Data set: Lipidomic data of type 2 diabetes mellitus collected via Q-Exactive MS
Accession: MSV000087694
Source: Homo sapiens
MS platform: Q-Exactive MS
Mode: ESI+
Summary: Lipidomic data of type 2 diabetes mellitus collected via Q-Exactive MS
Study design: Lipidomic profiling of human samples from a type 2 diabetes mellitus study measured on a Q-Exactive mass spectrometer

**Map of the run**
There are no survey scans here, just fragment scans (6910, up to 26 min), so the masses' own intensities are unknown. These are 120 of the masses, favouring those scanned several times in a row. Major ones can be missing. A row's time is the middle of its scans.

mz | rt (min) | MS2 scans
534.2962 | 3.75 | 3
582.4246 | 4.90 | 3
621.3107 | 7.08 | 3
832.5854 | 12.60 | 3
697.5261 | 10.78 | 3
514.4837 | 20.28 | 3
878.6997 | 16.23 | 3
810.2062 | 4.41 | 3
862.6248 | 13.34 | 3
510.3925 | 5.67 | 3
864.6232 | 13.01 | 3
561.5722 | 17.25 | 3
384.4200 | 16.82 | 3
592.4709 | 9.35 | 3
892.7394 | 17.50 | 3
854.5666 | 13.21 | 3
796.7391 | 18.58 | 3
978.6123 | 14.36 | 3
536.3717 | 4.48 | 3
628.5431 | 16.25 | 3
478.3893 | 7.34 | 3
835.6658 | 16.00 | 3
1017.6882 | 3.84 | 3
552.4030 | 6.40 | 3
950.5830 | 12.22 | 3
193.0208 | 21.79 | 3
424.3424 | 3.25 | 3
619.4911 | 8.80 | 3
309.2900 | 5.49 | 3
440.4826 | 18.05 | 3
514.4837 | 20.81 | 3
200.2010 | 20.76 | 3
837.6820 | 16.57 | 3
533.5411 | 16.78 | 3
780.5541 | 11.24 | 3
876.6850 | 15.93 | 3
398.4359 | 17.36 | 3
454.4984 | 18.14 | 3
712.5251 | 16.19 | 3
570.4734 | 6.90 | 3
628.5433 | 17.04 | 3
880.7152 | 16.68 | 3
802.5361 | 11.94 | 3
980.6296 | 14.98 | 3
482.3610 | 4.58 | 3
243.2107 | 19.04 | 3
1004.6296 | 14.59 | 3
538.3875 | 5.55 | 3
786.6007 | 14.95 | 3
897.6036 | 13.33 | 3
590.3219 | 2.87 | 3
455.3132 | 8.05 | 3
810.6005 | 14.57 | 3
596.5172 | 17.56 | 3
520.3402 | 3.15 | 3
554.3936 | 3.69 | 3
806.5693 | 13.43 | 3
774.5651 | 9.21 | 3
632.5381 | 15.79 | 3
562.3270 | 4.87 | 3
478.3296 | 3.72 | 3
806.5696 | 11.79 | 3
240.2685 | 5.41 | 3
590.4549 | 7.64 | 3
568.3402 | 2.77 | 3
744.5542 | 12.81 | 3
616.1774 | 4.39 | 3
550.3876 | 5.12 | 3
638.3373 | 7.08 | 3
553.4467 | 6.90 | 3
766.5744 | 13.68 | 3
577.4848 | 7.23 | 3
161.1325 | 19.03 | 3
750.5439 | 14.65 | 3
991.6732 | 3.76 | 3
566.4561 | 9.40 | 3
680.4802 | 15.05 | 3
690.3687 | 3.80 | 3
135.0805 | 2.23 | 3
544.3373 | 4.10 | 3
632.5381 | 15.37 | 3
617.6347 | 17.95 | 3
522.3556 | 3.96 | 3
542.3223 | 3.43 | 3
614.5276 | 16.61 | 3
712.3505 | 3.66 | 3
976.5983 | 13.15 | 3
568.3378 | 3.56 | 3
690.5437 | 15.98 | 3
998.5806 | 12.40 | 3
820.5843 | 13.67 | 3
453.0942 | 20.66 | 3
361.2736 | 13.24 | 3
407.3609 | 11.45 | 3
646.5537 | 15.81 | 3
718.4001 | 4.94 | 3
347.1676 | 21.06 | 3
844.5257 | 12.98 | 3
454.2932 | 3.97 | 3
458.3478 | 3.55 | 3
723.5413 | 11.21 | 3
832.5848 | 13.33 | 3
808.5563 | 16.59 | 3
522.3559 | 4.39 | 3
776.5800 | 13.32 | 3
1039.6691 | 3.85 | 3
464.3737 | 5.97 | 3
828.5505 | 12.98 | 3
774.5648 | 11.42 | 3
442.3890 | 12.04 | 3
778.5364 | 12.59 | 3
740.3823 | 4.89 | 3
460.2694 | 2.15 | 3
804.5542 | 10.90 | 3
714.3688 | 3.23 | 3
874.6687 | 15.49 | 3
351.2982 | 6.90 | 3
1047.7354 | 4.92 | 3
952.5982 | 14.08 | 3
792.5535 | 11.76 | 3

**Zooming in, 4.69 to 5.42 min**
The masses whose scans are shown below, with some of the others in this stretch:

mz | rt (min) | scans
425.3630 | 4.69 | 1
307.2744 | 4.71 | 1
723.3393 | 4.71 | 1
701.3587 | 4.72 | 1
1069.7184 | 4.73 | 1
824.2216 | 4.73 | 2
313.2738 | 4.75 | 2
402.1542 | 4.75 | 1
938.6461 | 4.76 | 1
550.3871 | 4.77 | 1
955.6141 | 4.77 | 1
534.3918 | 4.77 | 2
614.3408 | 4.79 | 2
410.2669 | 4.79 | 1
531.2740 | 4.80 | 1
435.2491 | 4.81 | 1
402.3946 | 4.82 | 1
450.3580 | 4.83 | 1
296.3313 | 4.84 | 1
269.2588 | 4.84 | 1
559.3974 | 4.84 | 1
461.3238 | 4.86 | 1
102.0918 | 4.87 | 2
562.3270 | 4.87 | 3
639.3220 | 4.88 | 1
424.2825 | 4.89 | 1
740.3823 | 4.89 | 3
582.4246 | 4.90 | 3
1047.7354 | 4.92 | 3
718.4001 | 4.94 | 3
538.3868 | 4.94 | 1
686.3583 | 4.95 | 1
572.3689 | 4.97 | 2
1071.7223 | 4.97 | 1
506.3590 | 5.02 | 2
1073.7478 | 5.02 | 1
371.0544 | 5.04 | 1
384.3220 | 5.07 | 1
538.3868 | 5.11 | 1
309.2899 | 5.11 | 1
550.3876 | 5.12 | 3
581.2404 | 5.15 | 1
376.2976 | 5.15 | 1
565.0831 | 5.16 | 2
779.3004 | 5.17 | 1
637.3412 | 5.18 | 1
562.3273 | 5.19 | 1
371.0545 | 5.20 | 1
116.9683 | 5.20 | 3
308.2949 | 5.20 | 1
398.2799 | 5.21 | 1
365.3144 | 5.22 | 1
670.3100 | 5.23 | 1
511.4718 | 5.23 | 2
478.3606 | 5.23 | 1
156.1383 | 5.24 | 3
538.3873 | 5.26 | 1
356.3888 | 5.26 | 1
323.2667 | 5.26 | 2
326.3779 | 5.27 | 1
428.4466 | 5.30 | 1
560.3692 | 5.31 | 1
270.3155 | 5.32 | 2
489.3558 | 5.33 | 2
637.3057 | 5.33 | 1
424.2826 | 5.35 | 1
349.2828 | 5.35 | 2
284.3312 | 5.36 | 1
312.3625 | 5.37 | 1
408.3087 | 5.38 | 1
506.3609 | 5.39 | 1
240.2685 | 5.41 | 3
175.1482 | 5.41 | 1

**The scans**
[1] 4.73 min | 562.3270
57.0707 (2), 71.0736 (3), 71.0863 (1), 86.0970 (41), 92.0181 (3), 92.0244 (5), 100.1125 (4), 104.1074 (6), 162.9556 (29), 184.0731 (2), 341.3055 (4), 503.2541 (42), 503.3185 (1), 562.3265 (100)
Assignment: Likely the lipid LPC 18:0 (C26H54NO7P, [M+K]+).
Assigned peaks:
  57.0707 C4H9+
  86.0970 C5H12N+
  100.1125 C6H14N+
  104.1074 C5H14NO+
  162.9556 C2H5KO4P+
  341.3055 C21H41O3+
  503.2541 C23H45KO7P+ (C3H9N lost)
  562.3265 precursor

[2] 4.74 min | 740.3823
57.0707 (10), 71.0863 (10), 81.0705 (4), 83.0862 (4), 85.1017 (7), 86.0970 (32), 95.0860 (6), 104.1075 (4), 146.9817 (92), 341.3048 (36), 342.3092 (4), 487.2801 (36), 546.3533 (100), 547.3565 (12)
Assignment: Small ions: 95.0860 C7H11+, 86.0970 C5H12N+, 85.1017 C6H13+, 71.0863 C5H11+. Often a marker: 86.0970 (leucine or isoleucine immonium); isomers are possible. Formula: undetermined. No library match.

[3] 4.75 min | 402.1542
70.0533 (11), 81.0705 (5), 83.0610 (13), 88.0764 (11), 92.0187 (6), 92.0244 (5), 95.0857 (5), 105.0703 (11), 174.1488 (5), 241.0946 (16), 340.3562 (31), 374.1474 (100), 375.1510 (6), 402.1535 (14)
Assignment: Small ions: 105.0703 C8H9+, 95.0857 C7H11+, 92.0244 C4H2N3+, 88.0764 C4H10NO+, 83.0610 C4H7N2+, 81.0705 C6H9+. Formula: undetermined. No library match.

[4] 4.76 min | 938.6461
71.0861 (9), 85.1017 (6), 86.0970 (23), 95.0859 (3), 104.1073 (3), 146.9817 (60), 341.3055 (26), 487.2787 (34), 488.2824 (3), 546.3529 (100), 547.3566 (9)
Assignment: Small ions: 86.0970 C5H12N+, 85.1017 C6H13+, 71.0861 C5H11+. Formula: undetermined. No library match.

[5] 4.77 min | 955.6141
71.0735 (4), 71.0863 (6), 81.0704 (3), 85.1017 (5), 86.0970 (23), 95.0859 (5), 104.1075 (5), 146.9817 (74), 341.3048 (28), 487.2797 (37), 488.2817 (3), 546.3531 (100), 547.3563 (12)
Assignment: Small ions: 86.0970 C5H12N+, 85.1017 C6H13+, 71.0863 C5H11+. Formula: undetermined. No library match.

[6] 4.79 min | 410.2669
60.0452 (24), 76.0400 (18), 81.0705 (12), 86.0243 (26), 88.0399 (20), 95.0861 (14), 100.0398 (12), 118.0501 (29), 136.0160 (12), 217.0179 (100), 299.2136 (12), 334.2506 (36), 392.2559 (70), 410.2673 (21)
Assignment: Small ions: 118.0501 C4H8NO3+, 100.0398 C4H6NO2+, 95.0861 C7H11+, 88.0399 C3H6NO2+, 86.0243 C3H4NO2+, 81.0705 C6H9+, 76.0400 C2H6NO2+. Formula: undetermined. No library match.

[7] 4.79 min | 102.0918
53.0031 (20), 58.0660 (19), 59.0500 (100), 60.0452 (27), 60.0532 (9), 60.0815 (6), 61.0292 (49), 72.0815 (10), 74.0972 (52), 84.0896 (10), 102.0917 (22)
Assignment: Best ion formula, uncertain: C5H12NO+. May be an in-source fragment.
Assigned peaks:
  58.0660 C3H8N+ (C2H4O lost)
  59.0500 C3H7O+ (C2H5N lost)
  60.0452 C2H6NO+ (C3H6 lost)
  60.0815 C3H10N+ (C2H2O lost)
  72.0815 C4H10N+ (CH2O lost)
  74.0972 C4H12N+ (CO lost)
  102.0917 precursor

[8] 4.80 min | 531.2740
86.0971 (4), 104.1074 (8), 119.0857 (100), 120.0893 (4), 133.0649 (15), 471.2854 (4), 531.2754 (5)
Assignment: Ranked ion formulas (unconfirmed): C25H43N2O8S+ 0.50. Under C25H43N2O8S+: assigned product ions: 133.0649 C9H9O+, 119.0857 C9H11+, 104.1074 C5H14NO+. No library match.

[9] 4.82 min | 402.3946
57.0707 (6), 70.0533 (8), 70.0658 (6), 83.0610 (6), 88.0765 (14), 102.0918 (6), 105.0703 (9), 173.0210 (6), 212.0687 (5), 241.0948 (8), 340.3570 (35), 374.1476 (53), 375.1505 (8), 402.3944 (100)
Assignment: Ion formula C24H52NO3+; adduct and structure open. This scan alone may not settle the call.

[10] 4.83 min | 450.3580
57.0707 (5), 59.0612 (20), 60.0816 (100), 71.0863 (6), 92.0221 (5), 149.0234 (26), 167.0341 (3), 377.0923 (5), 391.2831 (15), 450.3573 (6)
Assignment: Small ions: 149.0234 C8H5O3+, 71.0863 C5H11+. Often a marker: 149.0234 (phthalate); isomers are possible. Formula: undetermined. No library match.

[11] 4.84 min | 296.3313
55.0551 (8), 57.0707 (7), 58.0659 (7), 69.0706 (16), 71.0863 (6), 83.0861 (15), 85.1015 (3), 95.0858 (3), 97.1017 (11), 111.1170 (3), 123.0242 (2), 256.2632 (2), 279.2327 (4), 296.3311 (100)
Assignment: C20H42N+; most likely C20H41N as [M+H]+. No structure assigned.
Assigned peaks:
  55.0551 C4H7+
  57.0707 C4H9+
  58.0659 C3H8N+
  69.0706 C5H9+
  71.0863 C5H11+
  83.0861 C6H11+
  85.1015 C6H13+
  95.0858 C7H11+
  97.1017 C7H13+
  111.1170 C8H15+
  296.3311 precursor

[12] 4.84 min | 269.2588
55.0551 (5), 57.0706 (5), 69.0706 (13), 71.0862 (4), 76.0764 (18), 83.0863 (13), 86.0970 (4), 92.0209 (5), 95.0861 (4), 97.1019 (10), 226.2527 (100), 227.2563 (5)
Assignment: Best ion formula, uncertain: C16H33N2O+.

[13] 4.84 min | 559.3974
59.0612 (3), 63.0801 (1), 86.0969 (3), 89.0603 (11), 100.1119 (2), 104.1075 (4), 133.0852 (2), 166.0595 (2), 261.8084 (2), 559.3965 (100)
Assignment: Small ions: 104.1075 C5H14NO+, 100.1119 C6H14N+, 89.0603 C4H9O2+, 86.0969 C5H12N+. Often a marker: 104.1075 (choline), 89.0603 (polyethylene glycol unit), 86.0969 (leucine or isoleucine immonium); isomers are possible. Formula: undetermined. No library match.

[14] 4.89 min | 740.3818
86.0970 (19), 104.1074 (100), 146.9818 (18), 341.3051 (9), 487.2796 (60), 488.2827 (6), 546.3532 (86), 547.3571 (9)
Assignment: Small ions: 104.1074 C5H14NO+, 86.0970 C5H12N+. Often a marker: 104.1074 (choline), 86.0970 (leucine or isoleucine immonium); isomers are possible. Formula: undetermined. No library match.

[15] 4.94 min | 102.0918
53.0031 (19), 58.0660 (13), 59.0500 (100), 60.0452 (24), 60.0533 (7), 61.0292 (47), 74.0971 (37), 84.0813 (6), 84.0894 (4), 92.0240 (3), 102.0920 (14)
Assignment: Best ion formula, uncertain: C5H12NO+.
Assigned peaks:
  58.0660 C3H8N+ (C2H4O lost)
  59.0500 C3H7O+ (C2H5N lost)
  60.0452 C2H6NO+ (C3H6 lost)
  74.0971 C4H12N+ (CO lost)
  84.0813 C5H10N+ (H2O lost)
  102.0920 precursor

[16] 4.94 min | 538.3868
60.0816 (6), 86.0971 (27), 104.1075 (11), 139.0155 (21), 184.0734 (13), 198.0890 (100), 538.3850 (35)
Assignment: C27H57NO7P+; most likely C27H56NO7P as [M+H]+. No structure assigned. Likely class: Glycerophospholipids.
Chance of each structure:
  CCCCCCCCCCCCCCCCOCC(COP(=O)(OC)OCC[N+](C)(C)C)OC(C)=O as [M]+: 0.12
  CCCCCCCCCCCCCCCCCC(=O)OCC(O)COP(=O)([O-])OCCC[N+](C)(C)C as [M+H]+: 0.05
  CCCCCCCCCCCCCCCCCC(=O)OCC(COP(=O)(O)OCC[N+](C)(C)C)OC as [M+H]+: 0.03
  none of these: 0.80
Assigned peaks:
  60.0816 C3H10N+
  86.0971 C5H12N+
  104.1075 C5H14NO+
  139.0155 C3H8O4P+
  184.0734 C5H15NO4P+
  198.0890 C6H17NO4P+
  538.3850 precursor

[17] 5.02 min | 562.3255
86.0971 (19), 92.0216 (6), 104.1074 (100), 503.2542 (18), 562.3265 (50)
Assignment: A weak lead: LPC 18:0, C26H54NO7P, [M+K]+.
Assigned peaks:
  86.0971 C5H12N+
  104.1074 C5H14NO+
  503.2542 C23H45KO7P+ (C3H9N lost)
  562.3265 precursor

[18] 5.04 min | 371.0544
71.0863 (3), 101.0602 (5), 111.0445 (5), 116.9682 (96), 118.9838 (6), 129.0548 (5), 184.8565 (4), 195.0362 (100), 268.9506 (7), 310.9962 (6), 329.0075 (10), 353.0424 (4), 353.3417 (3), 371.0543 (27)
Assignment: Likely metal adduct ion.

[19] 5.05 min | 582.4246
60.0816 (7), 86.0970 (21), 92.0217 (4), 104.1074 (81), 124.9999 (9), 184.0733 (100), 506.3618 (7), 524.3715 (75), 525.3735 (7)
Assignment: Small ions: 104.1074 C5H14NO+, 86.0970 C5H12N+, 60.0816 C3H10N+. Often a marker: 104.1074 (choline); isomers are possible. Formula: undetermined. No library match.

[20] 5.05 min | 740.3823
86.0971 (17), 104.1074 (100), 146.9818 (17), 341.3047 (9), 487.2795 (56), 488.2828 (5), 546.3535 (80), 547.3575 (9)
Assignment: Small ions: 104.1074 C5H14NO+, 86.0971 C5H12N+. Often a marker: 104.1074 (choline), 86.0971 (leucine or isoleucine immonium); isomers are possible. Formula: undetermined. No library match.

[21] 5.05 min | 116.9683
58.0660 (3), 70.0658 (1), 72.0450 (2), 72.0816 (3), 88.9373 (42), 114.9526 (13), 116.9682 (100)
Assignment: Likely inorganic or metal-containing ion.

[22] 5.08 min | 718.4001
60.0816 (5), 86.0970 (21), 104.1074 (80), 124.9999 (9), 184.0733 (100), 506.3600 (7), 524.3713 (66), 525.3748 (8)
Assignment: Small ions: 104.1074 C5H14NO+, 86.0970 C5H12N+. Often a marker: 104.1074 (choline); isomers are possible. Formula: undetermined. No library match.

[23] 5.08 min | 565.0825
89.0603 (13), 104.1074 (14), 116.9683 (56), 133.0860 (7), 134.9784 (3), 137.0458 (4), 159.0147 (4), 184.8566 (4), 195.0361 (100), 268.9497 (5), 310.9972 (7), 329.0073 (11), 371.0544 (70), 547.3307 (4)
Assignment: Small ions: 133.0860 C6H13O3+, 104.1074 C5H14NO+, 89.0603 C4H9O2+. Formula: undetermined. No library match.

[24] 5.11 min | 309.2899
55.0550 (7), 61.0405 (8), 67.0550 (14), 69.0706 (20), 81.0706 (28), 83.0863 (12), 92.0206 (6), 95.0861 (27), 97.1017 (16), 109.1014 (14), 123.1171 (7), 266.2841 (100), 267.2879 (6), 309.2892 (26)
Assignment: Ion formula C19H37N2O+; adduct and structure open. Likely class: Carboximidic acids and derivatives.
Assigned peaks:
  55.0550 C4H7+
  67.0550 C5H7+
  69.0706 C5H9+
  81.0706 C6H9+
  83.0863 C6H11+
  95.0861 C7H11+
  97.1017 C7H13+
  109.1014 C8H13+
  123.1171 C9H15+
  309.2892 precursor

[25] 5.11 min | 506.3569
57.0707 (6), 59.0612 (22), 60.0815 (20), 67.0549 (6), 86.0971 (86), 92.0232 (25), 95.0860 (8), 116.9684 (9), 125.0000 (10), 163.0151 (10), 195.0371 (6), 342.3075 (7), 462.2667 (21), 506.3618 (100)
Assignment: Small ions: 95.0860 C7H11+, 86.0971 C5H12N+, 67.0549 C5H7+, 60.0815 C3H10N+. Often a marker: 86.0971 (leucine or isoleucine immonium); isomers are possible. Formula: undetermined. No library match.

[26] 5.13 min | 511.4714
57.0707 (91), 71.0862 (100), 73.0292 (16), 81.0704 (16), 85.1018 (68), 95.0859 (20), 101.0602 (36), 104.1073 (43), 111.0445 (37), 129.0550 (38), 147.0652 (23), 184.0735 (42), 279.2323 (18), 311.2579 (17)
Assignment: Small ions: 129.0550 C6H9O3+, 111.0445 C6H7O2+, 104.1073 C5H14NO+, 101.0602 C5H9O2+, 95.0859 C7H11+, 85.1018 C6H13+, 81.0704 C6H9+, 73.0292 C3H5O2+, 71.0862 C5H11+. Often a marker: 104.1073 (choline); isomers are possible. Formula: undetermined. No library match.

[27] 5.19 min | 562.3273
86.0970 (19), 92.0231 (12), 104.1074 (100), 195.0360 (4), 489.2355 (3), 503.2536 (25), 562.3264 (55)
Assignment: A weak lead: LPC 18:0, C26H54NO7P, [M+K]+.
Assigned peaks:
  86.0970 C5H12N+
  104.1074 C5H14NO+
  562.3264 precursor

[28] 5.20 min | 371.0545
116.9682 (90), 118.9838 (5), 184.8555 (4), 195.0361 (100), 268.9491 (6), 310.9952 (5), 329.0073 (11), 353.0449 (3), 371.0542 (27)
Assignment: Likely metal adduct ion.

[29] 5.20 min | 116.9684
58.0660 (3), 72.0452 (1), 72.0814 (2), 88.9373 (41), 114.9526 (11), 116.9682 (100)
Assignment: Likely inorganic or metal-containing ion.

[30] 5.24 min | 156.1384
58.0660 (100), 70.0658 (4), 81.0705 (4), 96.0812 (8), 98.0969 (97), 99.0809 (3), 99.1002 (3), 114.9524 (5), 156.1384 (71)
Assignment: Tentatively Triacetonamine, CC1(C)CC(=O)CC(C)(C)N1 (C9H17NO, [M+H]+).
Chance of each structure for C9H17NO [M+H]+:
  Triacetonamine, CC1(C)CC(=O)CC(C)(C)N1: 0.66
  none of these: 0.34
Assigned peaks:
  58.0660 C3H8N+ (C6H10O lost)
  96.0812 C6H10N+ (C3H8O lost)
  98.0969 C6H12N+ (C3H6O lost)
  156.1384 precursor

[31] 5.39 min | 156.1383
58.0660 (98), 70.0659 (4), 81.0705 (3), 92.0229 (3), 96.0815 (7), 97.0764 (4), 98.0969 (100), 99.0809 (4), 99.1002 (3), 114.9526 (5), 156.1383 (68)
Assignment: Tentatively Triacetonamine, CC1(C)CC(=O)CC(C)(C)N1 (C9H17NO, [M+H]+).
Chance of each structure for C9H17NO [M+H]+:
  Triacetonamine, CC1(C)CC(=O)CC(C)(C)N1: 0.66
  none of these: 0.34
Assigned peaks:
  58.0660 C3H8N+ (C6H10O lost)
  70.0659 C4H8N+ (C5H10O lost)
  96.0815 C6H10N+ (C3H8O lost)
  98.0969 C6H12N+ (C3H6O lost)
  156.1383 precursor

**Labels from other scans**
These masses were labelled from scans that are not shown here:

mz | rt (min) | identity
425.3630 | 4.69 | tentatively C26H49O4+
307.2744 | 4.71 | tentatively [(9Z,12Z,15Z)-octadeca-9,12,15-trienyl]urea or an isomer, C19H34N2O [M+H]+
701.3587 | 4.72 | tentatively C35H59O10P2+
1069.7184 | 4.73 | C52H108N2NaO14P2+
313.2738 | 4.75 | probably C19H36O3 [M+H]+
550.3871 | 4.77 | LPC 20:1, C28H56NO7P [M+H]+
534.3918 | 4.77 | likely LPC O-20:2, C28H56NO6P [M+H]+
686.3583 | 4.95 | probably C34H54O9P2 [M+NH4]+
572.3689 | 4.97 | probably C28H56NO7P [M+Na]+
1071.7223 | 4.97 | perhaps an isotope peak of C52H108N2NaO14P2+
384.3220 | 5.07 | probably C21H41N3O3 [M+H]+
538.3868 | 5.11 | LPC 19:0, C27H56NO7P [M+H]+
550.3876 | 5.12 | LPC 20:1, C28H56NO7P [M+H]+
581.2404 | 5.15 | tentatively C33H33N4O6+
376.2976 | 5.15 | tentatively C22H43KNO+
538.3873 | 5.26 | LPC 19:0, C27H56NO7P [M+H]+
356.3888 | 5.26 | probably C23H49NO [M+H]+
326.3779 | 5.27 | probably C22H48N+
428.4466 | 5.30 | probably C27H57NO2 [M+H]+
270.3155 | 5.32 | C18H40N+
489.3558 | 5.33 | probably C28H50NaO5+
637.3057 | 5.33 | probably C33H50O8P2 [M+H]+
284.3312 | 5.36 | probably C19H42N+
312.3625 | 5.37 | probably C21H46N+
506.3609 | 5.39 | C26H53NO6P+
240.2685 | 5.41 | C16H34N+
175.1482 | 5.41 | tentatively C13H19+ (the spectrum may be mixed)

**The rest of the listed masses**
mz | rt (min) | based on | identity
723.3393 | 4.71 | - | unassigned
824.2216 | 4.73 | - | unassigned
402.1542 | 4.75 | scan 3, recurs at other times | unassigned (perhaps background, or a peak's tail)
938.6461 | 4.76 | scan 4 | unassigned
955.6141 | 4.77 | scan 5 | unassigned
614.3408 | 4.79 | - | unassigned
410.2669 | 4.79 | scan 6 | unassigned
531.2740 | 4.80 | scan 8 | unassigned
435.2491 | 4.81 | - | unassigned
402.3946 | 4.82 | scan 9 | probably C24H52NO3+
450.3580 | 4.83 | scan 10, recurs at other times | unassigned (perhaps background, or a peak's tail)
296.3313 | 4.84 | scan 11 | probably C20H41N [M+H]+
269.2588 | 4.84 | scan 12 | tentatively C16H33N2O+
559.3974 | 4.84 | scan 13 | unassigned
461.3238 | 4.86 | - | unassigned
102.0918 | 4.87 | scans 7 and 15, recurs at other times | tentatively C5H12NO+ (perhaps background, or a peak's tail)
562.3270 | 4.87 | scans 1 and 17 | likely LPC 18:0, C26H54NO7P [M+K]+
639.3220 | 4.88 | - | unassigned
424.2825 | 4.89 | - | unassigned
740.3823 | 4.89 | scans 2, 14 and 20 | unassigned
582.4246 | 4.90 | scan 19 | unassigned
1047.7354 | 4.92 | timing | probably [2M+H]+ of the molecule that gives 562.3270 (likely LPC 18:0)
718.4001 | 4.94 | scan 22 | unassigned
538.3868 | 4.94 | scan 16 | probably C27H56NO7P [M+H]+
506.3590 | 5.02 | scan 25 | unassigned
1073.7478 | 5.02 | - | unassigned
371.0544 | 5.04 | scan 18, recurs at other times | probably a metal adduct ion (perhaps background, or a peak's tail)
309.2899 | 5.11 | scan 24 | C19H37N2O+
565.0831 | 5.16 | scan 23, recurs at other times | unassigned (perhaps background, or a peak's tail)
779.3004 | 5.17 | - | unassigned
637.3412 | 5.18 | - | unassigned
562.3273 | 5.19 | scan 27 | tentatively LPC 18:0, C26H54NO7P [M+K]+
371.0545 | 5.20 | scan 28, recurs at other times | probably a metal adduct ion (perhaps background, or a peak's tail)
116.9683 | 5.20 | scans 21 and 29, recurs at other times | probably an inorganic or metal-containing ion (perhaps background, or a peak's tail)
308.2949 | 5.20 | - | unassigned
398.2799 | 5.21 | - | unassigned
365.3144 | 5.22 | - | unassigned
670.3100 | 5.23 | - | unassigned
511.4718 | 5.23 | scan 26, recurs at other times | unassigned (perhaps background, or a peak's tail)
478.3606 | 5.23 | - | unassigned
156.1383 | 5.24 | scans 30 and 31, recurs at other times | tentatively Triacetonamine, C9H17NO [M+H]+, usually a lab contaminant (perhaps background, or a peak's tail)
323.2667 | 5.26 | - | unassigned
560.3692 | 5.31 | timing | probably [M+Na]+ of the molecule that gives 538.3873 (LPC 19:0)
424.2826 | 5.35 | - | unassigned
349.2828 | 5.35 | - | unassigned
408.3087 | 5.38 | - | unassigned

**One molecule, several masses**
- At 4.87 min, 2 masses probably come from one molecule, likely LPC 18:0 (C26H54NO7P): 562.3270 [M+K]+ and 1047.7354 [2M+H]+.
- At 5.26 min, 2 masses probably come from one molecule, LPC 19:0 (C27H56NO7P): 538.3873 [M+H]+ and 560.3692 [M+Na]+.